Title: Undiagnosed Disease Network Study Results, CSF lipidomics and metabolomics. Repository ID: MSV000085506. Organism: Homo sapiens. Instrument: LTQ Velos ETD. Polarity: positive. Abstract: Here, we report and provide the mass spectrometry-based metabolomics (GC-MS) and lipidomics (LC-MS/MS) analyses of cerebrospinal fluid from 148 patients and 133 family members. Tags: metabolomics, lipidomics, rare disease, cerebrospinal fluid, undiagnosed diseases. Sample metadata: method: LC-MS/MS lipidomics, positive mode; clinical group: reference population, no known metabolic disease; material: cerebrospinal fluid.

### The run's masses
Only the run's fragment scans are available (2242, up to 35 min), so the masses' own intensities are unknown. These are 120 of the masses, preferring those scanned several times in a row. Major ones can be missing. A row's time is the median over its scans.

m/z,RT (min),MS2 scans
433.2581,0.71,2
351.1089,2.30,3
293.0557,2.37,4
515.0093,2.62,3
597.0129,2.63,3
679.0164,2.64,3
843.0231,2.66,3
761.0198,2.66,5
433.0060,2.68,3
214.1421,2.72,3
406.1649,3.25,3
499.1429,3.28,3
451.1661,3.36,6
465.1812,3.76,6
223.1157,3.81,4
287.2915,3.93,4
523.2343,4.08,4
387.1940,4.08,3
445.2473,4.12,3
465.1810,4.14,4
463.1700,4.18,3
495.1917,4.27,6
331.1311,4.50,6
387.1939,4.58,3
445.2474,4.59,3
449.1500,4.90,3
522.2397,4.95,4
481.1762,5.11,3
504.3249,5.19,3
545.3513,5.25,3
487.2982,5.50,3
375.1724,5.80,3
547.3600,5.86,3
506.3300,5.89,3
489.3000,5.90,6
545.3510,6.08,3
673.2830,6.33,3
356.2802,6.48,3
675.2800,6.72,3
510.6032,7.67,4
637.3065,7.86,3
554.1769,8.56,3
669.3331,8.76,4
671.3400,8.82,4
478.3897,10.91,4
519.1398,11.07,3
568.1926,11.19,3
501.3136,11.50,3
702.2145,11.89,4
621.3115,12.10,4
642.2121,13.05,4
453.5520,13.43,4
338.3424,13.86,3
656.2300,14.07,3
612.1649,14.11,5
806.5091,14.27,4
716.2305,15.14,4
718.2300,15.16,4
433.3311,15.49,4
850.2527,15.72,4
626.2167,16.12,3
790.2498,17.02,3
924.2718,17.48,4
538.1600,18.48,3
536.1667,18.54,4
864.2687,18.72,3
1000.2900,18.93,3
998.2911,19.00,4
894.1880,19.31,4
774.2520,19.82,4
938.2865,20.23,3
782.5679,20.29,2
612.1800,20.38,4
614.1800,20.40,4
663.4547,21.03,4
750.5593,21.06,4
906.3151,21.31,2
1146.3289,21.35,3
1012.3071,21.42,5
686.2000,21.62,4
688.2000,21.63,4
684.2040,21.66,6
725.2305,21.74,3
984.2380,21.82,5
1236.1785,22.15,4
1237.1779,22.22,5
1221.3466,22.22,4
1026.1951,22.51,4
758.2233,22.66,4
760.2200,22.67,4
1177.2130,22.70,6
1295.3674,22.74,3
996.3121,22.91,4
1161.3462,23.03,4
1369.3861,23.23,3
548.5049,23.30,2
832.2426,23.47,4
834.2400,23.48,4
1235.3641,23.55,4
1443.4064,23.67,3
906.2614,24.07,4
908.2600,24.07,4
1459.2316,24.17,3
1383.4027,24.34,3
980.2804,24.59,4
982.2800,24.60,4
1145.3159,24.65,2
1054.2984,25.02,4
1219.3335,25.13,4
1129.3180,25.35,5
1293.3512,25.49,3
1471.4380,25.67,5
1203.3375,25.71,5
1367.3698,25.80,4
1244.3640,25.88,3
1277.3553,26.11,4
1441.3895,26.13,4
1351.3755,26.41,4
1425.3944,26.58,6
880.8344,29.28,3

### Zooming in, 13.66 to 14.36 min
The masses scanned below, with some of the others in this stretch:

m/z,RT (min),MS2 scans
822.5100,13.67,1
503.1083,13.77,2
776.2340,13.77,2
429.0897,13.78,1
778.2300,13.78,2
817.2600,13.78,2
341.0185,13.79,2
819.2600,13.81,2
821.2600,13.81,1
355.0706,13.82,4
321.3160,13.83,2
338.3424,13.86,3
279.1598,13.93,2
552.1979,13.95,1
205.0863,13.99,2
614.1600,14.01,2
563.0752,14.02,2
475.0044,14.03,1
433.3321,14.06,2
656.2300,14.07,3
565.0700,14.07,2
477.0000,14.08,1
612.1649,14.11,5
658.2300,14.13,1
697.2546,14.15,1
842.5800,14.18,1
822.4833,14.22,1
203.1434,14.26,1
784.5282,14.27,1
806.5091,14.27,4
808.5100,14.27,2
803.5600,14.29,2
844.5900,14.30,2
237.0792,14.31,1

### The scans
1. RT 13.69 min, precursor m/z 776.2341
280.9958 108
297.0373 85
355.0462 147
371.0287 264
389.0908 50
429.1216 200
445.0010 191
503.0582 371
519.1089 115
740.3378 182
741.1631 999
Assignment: Reads as siloxane background ion. A better scan would help confirm this.

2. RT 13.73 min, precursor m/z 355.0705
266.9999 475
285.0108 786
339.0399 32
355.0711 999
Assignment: Reads as siloxane background ion.

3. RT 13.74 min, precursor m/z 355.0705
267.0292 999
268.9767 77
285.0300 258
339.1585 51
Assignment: Reads as siloxane background ion. A better scan would help confirm this.

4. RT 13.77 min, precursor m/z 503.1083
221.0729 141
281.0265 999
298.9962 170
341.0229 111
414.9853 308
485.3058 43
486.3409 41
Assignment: Reads as siloxane background ion. A better scan would help confirm this.

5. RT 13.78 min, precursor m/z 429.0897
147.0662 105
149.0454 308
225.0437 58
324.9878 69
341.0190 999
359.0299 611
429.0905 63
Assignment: Reads as siloxane background ion.

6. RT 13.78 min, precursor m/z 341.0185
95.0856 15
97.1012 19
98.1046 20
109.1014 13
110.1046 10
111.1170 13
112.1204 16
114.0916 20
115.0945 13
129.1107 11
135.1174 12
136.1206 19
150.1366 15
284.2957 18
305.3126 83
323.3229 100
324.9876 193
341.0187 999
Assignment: By mass alone: 135.1174 C10H15+, 114.0916 C6H12NO+, 111.1170 C8H15+, 109.1014 C8H13+, 97.1012 C7H13+, 95.0856 C7H11+.

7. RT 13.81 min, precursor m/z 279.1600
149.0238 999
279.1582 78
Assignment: C16H23O4+; most likely C16H22O4 as [M+H]+. No structure assigned. Likely class: Benzene and substituted derivatives.
Chance of each structure for C16H22O4 [M+H]+:
Dibutyl phthalate, CCCCOC(=O)c1ccccc1C(=O)OCCCC: 0.35
Octyl hydrogen phthalate, CCCCCCCCOC(=O)c1ccccc1C(=O)O: 0.06
Diisobutyl phthalate, CC(C)COC(=O)c1ccccc1C(=O)OCC(C)C: 0.06
something else: 0.53
Annotated peaks:
279.1582: C16H23O4+ precursor
149.0238: C8H5O3+

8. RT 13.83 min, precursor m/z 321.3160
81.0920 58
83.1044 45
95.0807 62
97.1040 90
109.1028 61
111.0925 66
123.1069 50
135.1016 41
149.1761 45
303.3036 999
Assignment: The ion is C22H41O+.

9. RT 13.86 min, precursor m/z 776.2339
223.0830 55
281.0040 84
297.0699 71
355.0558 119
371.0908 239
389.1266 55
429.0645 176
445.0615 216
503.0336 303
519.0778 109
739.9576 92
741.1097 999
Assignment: Reads as siloxane background ion. A better scan would help confirm this.

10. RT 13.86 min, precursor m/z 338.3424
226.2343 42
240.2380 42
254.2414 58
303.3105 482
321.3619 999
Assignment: The ion is C22H44NO+. A better scan would help confirm this. Some main peaks are unassigned, so the spectrum may be mixed.

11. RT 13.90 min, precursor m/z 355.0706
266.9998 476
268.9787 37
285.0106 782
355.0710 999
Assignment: Reads as siloxane background ion.

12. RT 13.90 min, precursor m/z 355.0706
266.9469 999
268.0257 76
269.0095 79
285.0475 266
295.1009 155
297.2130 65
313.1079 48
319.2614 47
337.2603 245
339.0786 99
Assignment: Reads as siloxane background ion. A better scan would help confirm this.

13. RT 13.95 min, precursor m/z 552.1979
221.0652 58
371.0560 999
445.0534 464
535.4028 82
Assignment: Reads as siloxane background ion. A better scan would help confirm this.

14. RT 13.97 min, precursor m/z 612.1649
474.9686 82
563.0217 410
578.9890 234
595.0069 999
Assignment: Reads as siloxane background ion. A better scan would help confirm this.

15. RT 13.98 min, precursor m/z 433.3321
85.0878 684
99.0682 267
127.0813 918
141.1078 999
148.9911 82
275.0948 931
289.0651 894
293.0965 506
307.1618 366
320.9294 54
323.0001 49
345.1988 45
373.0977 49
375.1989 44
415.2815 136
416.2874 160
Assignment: Tentative composition C27H45O4+. A better scan would help confirm this. Some main peaks are unassigned, so the spectrum may be mixed.

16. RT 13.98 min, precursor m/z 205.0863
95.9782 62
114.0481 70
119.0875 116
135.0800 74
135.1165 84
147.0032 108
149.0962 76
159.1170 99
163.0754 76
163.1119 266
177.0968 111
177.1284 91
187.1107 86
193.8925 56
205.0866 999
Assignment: The ion is C12H13O3+. A better scan would help confirm this.

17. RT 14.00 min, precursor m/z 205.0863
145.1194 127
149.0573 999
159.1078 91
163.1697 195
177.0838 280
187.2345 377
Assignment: Tentative composition C12H13O3+. A better scan would help confirm this. Some main peaks are unassigned, so the spectrum may be mixed.

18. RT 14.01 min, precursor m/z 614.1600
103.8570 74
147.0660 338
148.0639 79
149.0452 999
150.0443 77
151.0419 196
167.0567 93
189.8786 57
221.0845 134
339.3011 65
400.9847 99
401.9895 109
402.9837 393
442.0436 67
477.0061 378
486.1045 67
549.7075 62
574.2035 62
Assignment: Reads as siloxane background ion.

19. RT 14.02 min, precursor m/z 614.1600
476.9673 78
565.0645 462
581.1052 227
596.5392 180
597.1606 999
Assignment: Reads as siloxane background ion. A better scan would help confirm this.

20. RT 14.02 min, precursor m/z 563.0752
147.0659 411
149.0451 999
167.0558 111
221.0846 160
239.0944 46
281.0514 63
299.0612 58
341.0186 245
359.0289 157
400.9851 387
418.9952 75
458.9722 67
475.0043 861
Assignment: Reads as siloxane background ion.

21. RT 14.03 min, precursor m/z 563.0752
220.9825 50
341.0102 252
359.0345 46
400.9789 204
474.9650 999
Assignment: Reads as siloxane background ion. A better scan would help confirm this.

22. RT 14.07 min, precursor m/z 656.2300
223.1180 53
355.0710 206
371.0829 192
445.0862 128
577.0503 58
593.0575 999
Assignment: Reads as siloxane background ion. A better scan would help confirm this.

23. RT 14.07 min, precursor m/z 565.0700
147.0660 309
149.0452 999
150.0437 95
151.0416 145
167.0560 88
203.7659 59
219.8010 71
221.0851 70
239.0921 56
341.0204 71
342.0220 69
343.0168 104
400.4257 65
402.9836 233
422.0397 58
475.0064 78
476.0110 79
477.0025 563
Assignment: Reads as siloxane background ion.

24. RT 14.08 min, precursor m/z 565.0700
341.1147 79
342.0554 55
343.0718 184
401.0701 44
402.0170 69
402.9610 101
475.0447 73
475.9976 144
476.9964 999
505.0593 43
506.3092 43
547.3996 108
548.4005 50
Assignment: Reads as siloxane background ion. A better scan would help confirm this.

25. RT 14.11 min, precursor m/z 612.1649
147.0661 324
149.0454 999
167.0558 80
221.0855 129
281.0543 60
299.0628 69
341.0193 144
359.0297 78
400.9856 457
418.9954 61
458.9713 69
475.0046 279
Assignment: Reads as siloxane background ion.

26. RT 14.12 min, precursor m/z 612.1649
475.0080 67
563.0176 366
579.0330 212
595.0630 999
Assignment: Reads as siloxane background ion. A better scan would help confirm this.

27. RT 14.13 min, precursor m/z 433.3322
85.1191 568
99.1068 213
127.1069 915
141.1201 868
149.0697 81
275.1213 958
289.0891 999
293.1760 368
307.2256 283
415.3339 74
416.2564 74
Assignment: Tentative composition C27H45O4+. Some main peaks are unassigned, so the spectrum may be mixed.

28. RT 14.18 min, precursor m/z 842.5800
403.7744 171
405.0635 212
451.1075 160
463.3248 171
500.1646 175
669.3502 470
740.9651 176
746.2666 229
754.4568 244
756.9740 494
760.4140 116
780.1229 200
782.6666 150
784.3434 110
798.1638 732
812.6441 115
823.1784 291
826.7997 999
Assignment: Tentative composition C50H76N5O6+. Another ion of the same compound would help confirm this. Some main peaks are unassigned, so the spectrum may be mixed.

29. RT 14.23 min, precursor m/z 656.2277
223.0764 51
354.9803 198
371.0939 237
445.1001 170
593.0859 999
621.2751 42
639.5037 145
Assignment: Reads as siloxane background ion. A better scan would help confirm this.

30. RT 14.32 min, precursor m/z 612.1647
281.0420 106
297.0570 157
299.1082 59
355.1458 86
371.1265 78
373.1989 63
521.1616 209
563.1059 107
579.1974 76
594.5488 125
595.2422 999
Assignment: Reads as siloxane background ion. A better scan would help confirm this.

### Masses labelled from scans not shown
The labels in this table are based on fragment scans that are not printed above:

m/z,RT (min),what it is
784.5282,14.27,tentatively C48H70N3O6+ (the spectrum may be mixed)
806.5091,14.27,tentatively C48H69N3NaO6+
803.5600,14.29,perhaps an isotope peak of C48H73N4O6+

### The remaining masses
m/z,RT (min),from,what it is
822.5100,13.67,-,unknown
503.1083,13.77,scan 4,probably a siloxane background ion
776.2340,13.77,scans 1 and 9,probably a siloxane background ion
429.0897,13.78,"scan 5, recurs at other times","probably a siloxane background ion (perhaps background, or a peak's tail)"
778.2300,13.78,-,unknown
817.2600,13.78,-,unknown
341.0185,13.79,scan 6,unknown
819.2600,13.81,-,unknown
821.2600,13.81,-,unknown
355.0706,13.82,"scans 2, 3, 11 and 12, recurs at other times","probably a siloxane background ion (perhaps background, or a peak's tail)"
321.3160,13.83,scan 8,probably C22H41O+
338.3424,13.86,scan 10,probably C22H44NO+ (the spectrum may be mixed)
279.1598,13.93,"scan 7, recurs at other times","probably C16H22O4 [M+H]+ (perhaps background, or a peak's tail)"
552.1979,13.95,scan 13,probably a siloxane background ion
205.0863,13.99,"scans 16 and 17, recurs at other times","probably C12H13O3+ (perhaps background, or a peak's tail)"
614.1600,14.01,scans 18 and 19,probably a siloxane background ion
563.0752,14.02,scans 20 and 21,probably a siloxane background ion
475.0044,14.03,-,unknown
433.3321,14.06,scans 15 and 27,tentatively C27H45O4+ (the spectrum may be mixed)
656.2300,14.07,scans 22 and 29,probably a siloxane background ion
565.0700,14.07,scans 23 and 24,probably a siloxane background ion
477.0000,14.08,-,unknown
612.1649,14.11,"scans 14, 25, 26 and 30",probably a siloxane background ion
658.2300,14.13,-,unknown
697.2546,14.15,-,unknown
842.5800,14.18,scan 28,tentatively C50H76N5O6+ (the spectrum may be mixed)
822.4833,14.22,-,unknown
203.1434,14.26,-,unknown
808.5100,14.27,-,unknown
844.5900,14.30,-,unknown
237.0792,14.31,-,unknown